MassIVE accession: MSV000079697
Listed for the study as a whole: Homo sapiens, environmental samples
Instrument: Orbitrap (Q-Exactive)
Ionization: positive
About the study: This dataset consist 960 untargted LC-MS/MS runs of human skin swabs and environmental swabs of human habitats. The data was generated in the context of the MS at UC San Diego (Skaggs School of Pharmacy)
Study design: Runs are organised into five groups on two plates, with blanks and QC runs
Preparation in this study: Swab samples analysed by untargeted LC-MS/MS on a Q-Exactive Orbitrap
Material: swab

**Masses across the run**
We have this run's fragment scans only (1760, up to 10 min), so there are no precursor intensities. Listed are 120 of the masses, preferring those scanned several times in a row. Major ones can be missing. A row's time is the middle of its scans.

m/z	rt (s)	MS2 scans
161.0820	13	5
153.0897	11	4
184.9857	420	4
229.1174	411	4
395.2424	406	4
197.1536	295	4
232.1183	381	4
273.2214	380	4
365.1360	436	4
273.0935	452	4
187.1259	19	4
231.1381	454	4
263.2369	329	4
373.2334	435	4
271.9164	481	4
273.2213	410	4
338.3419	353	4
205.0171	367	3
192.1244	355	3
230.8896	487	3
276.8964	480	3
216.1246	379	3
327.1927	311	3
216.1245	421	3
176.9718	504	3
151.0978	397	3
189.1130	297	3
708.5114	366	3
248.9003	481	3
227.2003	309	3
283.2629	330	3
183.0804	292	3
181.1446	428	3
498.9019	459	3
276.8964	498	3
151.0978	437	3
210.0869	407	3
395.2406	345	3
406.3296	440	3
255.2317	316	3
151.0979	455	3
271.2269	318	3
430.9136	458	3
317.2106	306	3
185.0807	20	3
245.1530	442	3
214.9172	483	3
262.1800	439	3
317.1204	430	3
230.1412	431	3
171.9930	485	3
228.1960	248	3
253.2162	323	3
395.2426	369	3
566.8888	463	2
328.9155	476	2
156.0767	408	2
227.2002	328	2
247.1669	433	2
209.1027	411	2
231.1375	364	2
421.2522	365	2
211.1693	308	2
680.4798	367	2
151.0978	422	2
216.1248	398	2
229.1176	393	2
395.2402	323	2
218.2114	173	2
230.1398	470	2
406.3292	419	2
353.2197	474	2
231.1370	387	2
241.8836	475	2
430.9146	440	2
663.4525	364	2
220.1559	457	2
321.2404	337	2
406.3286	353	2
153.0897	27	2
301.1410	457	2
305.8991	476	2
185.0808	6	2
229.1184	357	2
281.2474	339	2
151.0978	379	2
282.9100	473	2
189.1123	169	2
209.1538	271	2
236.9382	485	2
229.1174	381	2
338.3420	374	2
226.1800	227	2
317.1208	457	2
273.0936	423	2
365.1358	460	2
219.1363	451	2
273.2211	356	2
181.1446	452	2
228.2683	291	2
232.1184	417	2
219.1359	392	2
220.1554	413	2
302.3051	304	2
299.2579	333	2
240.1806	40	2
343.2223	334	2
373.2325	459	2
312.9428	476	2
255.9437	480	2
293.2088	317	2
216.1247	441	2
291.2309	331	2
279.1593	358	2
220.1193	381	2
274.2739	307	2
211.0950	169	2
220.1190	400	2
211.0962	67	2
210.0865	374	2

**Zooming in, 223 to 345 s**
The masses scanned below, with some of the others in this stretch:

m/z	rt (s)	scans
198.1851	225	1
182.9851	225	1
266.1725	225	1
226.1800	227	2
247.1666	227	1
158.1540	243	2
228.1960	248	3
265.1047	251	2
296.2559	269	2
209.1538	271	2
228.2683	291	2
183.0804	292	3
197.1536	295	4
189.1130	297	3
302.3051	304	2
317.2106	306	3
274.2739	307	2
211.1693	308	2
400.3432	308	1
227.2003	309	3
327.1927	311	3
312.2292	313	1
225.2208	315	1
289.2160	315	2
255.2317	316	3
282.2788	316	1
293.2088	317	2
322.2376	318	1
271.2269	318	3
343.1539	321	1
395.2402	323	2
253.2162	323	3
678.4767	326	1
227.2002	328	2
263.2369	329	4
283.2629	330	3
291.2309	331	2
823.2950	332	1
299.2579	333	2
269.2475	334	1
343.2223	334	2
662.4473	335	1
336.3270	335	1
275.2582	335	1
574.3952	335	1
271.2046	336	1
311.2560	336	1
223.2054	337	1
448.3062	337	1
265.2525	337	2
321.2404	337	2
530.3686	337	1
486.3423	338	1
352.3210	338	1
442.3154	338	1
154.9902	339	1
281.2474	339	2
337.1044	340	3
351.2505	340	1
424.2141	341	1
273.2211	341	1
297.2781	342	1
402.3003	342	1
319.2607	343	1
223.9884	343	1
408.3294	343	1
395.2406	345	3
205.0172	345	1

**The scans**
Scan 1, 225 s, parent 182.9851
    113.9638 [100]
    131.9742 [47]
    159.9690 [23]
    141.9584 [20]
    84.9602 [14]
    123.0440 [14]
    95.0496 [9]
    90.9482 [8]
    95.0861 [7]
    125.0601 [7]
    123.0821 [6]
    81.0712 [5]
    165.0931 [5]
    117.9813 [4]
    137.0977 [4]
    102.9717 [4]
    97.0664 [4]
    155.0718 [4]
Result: Likely iron adduct ion: FeC5H7N2O2+. (p = 0.93)

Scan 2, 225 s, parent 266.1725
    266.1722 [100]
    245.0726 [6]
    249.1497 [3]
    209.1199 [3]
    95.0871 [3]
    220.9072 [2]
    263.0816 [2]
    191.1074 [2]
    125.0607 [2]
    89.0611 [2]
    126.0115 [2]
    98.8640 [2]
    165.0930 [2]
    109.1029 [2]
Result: Tentative composition C13H25NNaO3+. Another ion of the same compound would help confirm this.

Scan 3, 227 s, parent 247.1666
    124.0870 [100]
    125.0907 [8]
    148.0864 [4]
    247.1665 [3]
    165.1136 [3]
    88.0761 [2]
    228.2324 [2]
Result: Tentative composition C12H19N6+. (p = 0.74).
Peaks:
- 247.1665 = precursor
- 124.0870 = C6H10N3+ (C6H9N3 lost)

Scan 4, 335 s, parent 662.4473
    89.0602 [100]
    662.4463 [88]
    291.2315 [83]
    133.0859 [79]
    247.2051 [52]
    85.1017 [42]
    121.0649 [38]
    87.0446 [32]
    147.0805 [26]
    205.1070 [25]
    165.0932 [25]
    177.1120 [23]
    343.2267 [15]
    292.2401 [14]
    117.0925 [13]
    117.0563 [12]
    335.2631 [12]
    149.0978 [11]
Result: Tentatively CCCCCCCCCc1ccc(OCCOCCOCCOCCOCCOCCOCCOCCOCCC(=O)O)cc1 (C34H60O11, [M+NH4]+). (p = 0.56).
Peaks:
- 662.4463 = precursor
- 343.2267 = C22H31O3+
- 335.2631 = C24H33N+•
- 292.2401 = C19H32O2+•
- 291.2315 = C19H31O2+
- 205.1070 = C9H17O5+
- 177.1120 = C8H17O4+
- 147.0805 = C10H11O+
- 133.0859 = C6H13O3+
- 121.0649 = C8H9O+
- 89.0602 = C4H9O2+
- 87.0446 = C4H7O2+
- 85.1017 = C6H13+
Possible structures for C34H60O11 [M+NH4]+ (probability):
- CCCCCCCCCc1ccc(OCCOCCOCCOCCOCCOCCOCCOCCOCCC(=O)O)cc1 0.56
- CCCCCCCCCc1ccc(OCCOCCOCCOCCOCCOCCOCCOCCOCC(=O)OC)cc1 0.05
- CCCCCCCCc1ccc(OCCOCCOCCOCCOCCOCCOCCOCCOCCOCC=O)cc1 0.03
- not listed 0.36

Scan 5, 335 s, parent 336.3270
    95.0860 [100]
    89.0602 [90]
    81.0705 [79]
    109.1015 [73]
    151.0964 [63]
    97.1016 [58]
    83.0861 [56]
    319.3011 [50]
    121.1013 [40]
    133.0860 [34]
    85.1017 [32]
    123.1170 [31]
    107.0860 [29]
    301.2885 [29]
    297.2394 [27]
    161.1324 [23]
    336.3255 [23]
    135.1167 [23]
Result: Tentative composition C22H42NO+. (p = 0.87).
Peaks:
- 336.3255 = precursor
- 319.3011 = C22H39O+ (NH3 lost)
- 301.2885 = C22H37+ (H2O + NH3 lost)
- 161.1324 = C12H17+
- 135.1167 = C10H15+
- 123.1170 = C9H15+
- 121.1013 = C9H13+
- 109.1015 = C8H13+
- 107.0860 = C8H11+
- 97.1016 = C7H13+
- 95.0860 = C7H11+
- 85.1017 = C6H13+
- 83.0861 = C6H11+
- 81.0705 = C6H9+

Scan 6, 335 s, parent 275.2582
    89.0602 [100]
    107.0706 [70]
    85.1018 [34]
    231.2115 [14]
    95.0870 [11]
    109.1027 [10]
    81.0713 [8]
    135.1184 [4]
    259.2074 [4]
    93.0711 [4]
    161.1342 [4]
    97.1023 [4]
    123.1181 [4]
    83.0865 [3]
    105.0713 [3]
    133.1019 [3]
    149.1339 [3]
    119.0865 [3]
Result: Ion C16H35O3+, likely [M+H]+ of C16H34O3; structure open. A better scan would help confirm this. (p = 0.73).
Peaks:
- 107.0706 = C4H11O3+ (C12H24 lost)
- 85.1018 = C6H13+ (C10H22O3 lost)
Possible structures for C16H34O3 [M+H]+ (probability):
- 2-(2-dodecoxyethoxy)ethanol, CCCCCCCCCCCCOCCOCCO 0.35
- not listed 0.65

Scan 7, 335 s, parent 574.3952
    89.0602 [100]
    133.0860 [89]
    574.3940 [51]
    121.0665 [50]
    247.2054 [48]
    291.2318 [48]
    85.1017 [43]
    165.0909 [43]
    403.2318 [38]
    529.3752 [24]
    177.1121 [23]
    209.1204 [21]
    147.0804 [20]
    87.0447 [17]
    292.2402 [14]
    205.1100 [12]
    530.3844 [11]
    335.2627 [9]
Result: Tentative composition C30H56NO9+. (p = 0.81).
Peaks:
- 574.3940 = precursor
- 529.3752 = C29H53O8+ (CH3NO lost)
- 292.2402 = C19H32O2+•
- 291.2318 = C19H31O2+
- 247.2054 = C17H27O+
- 209.1204 = C15H15N+•
- 205.1100 = C12H15NO2+•
- 177.1121 = C8H17O4+
- 165.0909 = C10H13O2+
- 147.0804 = C10H11O+
- 133.0860 = C6H13O3+
- 89.0602 = C4H9O2+
- 87.0447 = C4H7O2+
- 85.1017 = C6H13+

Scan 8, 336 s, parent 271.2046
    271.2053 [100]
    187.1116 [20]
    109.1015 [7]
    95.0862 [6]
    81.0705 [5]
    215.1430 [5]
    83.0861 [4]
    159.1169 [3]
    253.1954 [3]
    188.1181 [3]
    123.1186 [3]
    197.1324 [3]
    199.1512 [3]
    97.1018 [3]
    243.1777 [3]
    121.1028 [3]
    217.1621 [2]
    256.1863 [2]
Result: Tentative composition C19H27O+. (p = 0.64).
Peaks:
- 271.2053 = precursor
- 253.1954 = C19H25+ (H2O lost)
- 215.1430 = C15H19O+ (C4H8 lost)
- 197.1324 = C15H17+ (C4H10O lost)
- 187.1116 = C13H15O+ (C6H12 lost)
- 159.1169 = C12H15+ (C7H12O lost)
- 109.1015 = C8H13+ (C11H14O lost)
- 97.1018 = C7H13+ (C12H14O lost)
- 95.0862 = C7H11+ (C12H16O lost)
- 83.0861 = C6H11+ (C13H16O lost)
- 81.0705 = C6H9+ (C13H18O lost)

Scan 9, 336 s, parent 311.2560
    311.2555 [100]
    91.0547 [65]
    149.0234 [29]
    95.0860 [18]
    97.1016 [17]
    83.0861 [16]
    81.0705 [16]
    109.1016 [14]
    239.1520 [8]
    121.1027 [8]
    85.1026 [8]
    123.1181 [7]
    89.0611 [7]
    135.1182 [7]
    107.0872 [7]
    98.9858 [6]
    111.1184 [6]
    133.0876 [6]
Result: Tentative composition C17H36NaO3+.

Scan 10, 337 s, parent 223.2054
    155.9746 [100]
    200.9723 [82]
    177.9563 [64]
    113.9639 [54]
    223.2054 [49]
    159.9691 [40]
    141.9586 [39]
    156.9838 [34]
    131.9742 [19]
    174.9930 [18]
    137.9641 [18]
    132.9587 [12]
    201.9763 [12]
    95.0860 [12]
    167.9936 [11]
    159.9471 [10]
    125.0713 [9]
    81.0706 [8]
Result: Ion C15H27O+, likely [M+H]+ of C15H26O; structure open. Some main peaks are unassigned, so the spectrum may be mixed.

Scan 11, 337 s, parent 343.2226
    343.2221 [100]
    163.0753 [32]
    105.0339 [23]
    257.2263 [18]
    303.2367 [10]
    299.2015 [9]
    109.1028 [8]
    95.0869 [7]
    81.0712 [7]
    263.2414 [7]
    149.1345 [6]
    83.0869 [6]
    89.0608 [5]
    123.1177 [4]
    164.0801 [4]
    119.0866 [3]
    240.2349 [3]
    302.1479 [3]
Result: Tentative composition C17H31N2O5+. A better scan would help confirm this.

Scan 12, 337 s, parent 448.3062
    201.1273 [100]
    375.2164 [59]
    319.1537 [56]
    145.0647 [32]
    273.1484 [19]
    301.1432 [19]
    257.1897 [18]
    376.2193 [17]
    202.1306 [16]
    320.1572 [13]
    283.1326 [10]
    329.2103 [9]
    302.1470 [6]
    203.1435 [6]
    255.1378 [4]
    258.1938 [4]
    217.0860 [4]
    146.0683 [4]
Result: Formula candidates: C26H42NO5+ 0.66. If C26H42NO5+: assigned ions: 375.2164 C22H31O5+, 319.1537 C18H23O5+, 273.1484 C17H21O3+, 257.1897 C18H25O+, 217.0860 C13H13O3+, 203.1435 C14H19O+, 201.1273 C14H17O+, 145.0647 C10H9O+. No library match.

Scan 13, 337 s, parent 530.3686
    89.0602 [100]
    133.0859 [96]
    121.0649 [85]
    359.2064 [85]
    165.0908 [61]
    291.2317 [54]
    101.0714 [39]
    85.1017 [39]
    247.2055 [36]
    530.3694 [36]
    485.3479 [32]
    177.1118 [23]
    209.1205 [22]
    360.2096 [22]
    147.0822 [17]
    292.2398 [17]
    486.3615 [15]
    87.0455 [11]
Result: Mass differences fit CH3NO to 485.3479. Formula candidates: C28H52NO8+ 0.67. If C28H52NO8+: assigned ions: 485.3479 C27H49O7+, 359.2064 C18H31O7+, 291.2317 C19H31O2+, 247.2055 C17H27O+, 165.0908 C10H13O2+, 121.0649 C8H9O+, 85.1017 C6H13+. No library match.

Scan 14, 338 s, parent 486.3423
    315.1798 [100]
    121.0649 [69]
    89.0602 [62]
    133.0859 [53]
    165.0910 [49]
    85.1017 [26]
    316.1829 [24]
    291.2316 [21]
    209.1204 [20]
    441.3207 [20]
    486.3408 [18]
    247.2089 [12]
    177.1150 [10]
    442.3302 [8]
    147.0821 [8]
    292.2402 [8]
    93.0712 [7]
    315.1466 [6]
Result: Tentative composition C26H48NO7+. (p = 0.81).
Peaks:
- 486.3408 = precursor
- 441.3207 = C25H45O6+ (CH3NO lost)
- 315.1798 = C16H27O6+ (C10H21NO lost)
- 291.2316 = C19H31O2+ (C7H17NO5 lost)
- 209.1204 = C15H15N+•
- 165.0910 = C10H13O2+
- 121.0649 = C8H9O+
- 85.1017 = C6H13+

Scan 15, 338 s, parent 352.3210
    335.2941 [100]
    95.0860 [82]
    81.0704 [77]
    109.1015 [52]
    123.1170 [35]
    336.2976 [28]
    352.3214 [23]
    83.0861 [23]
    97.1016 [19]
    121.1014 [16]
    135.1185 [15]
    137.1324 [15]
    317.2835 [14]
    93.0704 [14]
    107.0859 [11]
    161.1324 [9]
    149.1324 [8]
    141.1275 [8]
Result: Tentatively the lipid FA 22:3 (C22H38O2, [M+NH4]+). (p = 0.54).
Peaks:
- 352.3214 = precursor
- 335.2941 = C22H39O2+ (NH3 lost)
- 317.2835 = C22H37O+ (H2O + NH3 lost)
- 161.1324 = C12H17+
- 149.1324 = C11H17+
- 141.1275 = C9H17O+
- 137.1324 = C10H17+
- 123.1170 = C9H15+
- 121.1014 = C9H13+
- 109.1015 = C8H13+
- 107.0859 = C8H11+
- 97.1016 = C7H13+
- 95.0860 = C7H11+
- 93.0704 = C7H9+
- 83.0861 = C6H11+
- 81.0704 = C6H9+

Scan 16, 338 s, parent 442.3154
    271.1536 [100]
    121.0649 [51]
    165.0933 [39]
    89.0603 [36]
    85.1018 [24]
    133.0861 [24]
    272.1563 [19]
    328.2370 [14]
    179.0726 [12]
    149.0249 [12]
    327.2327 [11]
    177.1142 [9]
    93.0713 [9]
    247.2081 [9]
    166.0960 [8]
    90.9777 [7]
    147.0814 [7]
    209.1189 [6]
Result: Ion C24H44NO6+, likely [M+NH4]+ of C24H40O6; structure open. (p = 0.76).
Peaks:
- 327.2327 = C22H31O2+
- 271.1536 = C14H23O5+ (C10H21NO lost)
- 209.1189 = C12H17O3+
- 179.0726 = C13H9N+•
- 147.0814 = C10H11O+
- 121.0649 = C8H9O+
- 85.1018 = C6H13+

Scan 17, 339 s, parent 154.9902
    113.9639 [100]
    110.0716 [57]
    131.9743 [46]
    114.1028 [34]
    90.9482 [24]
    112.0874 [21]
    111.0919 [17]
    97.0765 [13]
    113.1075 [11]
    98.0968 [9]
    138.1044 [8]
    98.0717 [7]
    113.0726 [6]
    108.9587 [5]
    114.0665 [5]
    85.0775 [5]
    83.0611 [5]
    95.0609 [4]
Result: Likely iron adduct ion: FeC4H7N2O+. (p = 0.95)

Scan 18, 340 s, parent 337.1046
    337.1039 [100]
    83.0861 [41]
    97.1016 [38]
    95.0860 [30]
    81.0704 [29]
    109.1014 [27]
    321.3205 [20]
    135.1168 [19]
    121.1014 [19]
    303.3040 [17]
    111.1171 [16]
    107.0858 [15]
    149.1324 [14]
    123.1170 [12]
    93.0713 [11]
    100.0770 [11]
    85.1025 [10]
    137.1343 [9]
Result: Tentative composition C18H18NaO5+. A better scan would help confirm this. (p = 0.70).
Peaks:
- 337.1039 = precursor
- 135.1168 = C10H15+
- 121.1014 = C9H13+
- 109.1014 = C8H13+
- 107.0858 = C8H11+
- 97.1016 = C7H13+
- 95.0860 = C7H11+
- 83.0861 = C6H11+
- 81.0704 = C6H9+

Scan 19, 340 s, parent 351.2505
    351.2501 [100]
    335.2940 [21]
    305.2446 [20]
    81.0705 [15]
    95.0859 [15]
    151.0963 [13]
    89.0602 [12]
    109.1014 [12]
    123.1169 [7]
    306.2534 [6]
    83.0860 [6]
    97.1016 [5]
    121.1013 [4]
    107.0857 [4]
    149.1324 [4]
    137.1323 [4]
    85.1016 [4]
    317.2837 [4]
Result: Ion C19H36NaO4+, likely [M+Na]+ of C19H36O4; structure open. (p = 0.85).
Peaks:
- 351.2501 = precursor
- 305.2446 = C18H34NaO2+ (CH2O2 lost)
- 151.0963 = C6H15O4+
- 149.1324 = C11H17+
- 137.1323 = C10H17+
- 123.1169 = C9H15+
- 121.1013 = C9H13+
- 109.1014 = C8H13+
- 107.0857 = C8H11+
- 97.1016 = C7H13+
- 95.0859 = C7H11+
- 85.1016 = C6H13+
- 83.0860 = C6H11+
- 81.0705 = C6H9+

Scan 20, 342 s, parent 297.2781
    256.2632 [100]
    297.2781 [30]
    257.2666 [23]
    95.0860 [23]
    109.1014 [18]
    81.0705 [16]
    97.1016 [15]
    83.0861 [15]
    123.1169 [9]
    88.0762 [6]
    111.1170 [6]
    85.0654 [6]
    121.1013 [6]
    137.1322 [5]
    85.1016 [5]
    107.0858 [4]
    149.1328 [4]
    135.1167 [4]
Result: Ion C19H37O2+, likely [M+H]+ of C19H36O2; structure open. Some main peaks are unassigned, so the spectrum may be mixed.

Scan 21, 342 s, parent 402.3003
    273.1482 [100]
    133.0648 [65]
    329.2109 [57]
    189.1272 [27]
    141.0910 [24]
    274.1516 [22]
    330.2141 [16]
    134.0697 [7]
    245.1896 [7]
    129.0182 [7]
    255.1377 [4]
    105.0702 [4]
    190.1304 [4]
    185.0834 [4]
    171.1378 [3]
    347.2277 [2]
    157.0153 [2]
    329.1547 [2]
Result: Formula candidates: C25H40NO3+ 0.87. The first would be C25H39NO3 as [M+H]+. If C25H40NO3+: fragment formulas: 329.2109 C21H29O3+, 273.1482 C17H21O3+, 245.1896 C17H25O+, 189.1272 C13H17O+, 141.0910 C8H13O2+, 133.0648 C9H9O+, 105.0702 C8H9+. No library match.

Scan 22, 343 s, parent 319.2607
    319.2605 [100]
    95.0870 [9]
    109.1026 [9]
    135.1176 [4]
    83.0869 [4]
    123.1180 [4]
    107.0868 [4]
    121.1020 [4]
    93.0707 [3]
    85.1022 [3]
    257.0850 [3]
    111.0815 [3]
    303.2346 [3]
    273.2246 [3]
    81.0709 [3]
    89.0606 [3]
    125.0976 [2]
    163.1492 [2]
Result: Elutes with scan 20, and together they fit one molecule, C19H36O2, as [M+H]+ there and [M+Na]+ here. So this ion is probably C19H36NaO2+.

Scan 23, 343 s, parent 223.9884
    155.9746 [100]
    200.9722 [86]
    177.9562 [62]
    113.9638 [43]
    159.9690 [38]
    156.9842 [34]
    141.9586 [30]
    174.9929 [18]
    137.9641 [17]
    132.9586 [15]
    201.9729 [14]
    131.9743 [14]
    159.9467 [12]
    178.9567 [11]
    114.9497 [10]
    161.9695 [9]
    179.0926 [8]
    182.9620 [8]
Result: Reads as inorganic or metal-containing ion. (p = 0.80)

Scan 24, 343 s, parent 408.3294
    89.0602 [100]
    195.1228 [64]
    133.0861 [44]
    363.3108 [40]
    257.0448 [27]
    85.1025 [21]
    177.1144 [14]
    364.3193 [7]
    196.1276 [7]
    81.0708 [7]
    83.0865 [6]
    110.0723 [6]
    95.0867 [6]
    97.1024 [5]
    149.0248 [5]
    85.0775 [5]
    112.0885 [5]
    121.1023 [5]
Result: Tentatively 2-[2-[2-(2-dodecoxyethoxy)ethoxy]ethoxy]ethyl formate, CCCCCCCCCCCCOCCOCCOCCOCCOC=O or a related isomer (C21H42O6, [M+NH4]+). (p = 0.53). Class: Carboxylic acids and derivatives.
Peaks:
- 363.3108 = C20H43O5+ (CH3NO lost)
- 195.1228 = C8H19O5+
- 121.1023 = C9H13+
- 97.1024 = C7H13+
- 95.0867 = C7H11+
- 83.0865 = C6H11+
- 81.0708 = C6H9+

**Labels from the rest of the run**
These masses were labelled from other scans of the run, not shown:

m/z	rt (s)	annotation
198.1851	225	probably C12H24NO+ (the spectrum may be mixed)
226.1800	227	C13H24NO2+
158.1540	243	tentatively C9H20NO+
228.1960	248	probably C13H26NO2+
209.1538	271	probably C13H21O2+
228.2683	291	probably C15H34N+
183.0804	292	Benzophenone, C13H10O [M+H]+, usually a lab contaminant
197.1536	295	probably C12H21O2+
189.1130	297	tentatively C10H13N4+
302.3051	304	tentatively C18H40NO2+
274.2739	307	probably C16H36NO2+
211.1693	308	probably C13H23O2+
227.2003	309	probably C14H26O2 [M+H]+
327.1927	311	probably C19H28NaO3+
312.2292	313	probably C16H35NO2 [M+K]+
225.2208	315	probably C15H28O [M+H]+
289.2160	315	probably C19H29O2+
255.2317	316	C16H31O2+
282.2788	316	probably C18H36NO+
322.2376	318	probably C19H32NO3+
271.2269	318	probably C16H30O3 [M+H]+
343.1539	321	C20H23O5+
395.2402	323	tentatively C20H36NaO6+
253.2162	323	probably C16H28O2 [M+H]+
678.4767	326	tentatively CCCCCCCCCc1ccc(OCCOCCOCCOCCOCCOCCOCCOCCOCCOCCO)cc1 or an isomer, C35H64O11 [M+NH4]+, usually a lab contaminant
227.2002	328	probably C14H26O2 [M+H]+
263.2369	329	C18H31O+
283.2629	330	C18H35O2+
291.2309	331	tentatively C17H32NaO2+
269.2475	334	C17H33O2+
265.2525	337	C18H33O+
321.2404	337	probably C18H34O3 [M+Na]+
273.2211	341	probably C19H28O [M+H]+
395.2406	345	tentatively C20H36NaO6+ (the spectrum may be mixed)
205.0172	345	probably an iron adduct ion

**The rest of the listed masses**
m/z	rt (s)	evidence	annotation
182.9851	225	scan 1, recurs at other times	probably an iron adduct ion (perhaps background, or a peak's tail)
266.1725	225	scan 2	tentatively C13H25NNaO3+
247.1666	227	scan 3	tentatively C12H19N6+
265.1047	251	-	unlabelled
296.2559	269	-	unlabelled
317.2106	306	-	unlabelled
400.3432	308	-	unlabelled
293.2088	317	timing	probably [M+Na]+ of the molecule that gives 271.2269 (C16H30O3)
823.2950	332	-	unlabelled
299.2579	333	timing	probably [M+H]+ of the molecule that gives 321.2404 (C18H34O3)
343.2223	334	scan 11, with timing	tentatively C17H31N2O5+, though it may just be [M+2Na-H]+ of the molecule that gives 321.2404 (C18H34O3)
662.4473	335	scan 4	tentatively CCCCCCCCCc1ccc(OCCOCCOCCOCCOCCOCCOCCOCCOCCC(=O)O)cc1, C34H60O11 [M+NH4]+, usually a lab contaminant
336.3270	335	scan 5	tentatively C22H42NO+
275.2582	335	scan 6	probably C16H34O3 [M+H]+
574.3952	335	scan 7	tentatively C30H56NO9+, in a PEG-type series, so probably a contaminant
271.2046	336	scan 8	tentatively C19H27O+
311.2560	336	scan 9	tentatively C17H36NaO3+
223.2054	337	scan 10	probably C15H26O [M+H]+ (the spectrum may be mixed)
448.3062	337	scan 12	unlabelled
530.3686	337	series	likely an ethoxylated polymer, one of a series with steps of C2H4O
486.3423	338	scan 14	tentatively C26H48NO7+, in a PEG-type series, so probably a contaminant
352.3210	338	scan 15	tentatively FA 22:3, C22H38O2 [M+NH4]+
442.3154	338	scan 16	probably C24H40O6 [M+NH4]+, in a PEG-type series, so probably a contaminant
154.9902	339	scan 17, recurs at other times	probably an iron adduct ion (perhaps background, or a peak's tail)
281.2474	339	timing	probably [M+H-H2O]+ of the molecule that gives 321.2404 (C18H34O3)
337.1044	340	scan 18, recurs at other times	tentatively C18H18NaO5+ (perhaps background, or a peak's tail)
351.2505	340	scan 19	probably C19H36O4 [M+Na]+
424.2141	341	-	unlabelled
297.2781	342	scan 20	probably C19H36O2 [M+H]+ (the spectrum may be mixed)
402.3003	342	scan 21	unlabelled
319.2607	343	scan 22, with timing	probably [M+Na]+ of the molecule that gives 297.2781 (C19H36O2)
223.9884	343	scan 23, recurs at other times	probably an inorganic or metal-containing ion (perhaps background, or a peak's tail)
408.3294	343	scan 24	tentatively 2-[2-[2-(2-dodecoxyethoxy)ethoxy]ethoxy]ethyl formate or an isomer, C21H42O6 [M+NH4]+, usually a lab contaminant

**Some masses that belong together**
- At 318 s, 2 masses probably come from one molecule, C16H30O3: 271.2269 [M+H]+ and 293.2088 [M+Na]+.
- At 337 s, 3 masses probably come from one molecule, C18H34O3: 321.2404 [M+Na]+, 299.2579 [M+H]+ and 281.2474 [M+H-H2O]+.
- At 342 s, 2 masses probably come from one molecule, C19H36O2: 297.2781 [M+H]+ and 319.2607 [M+Na]+.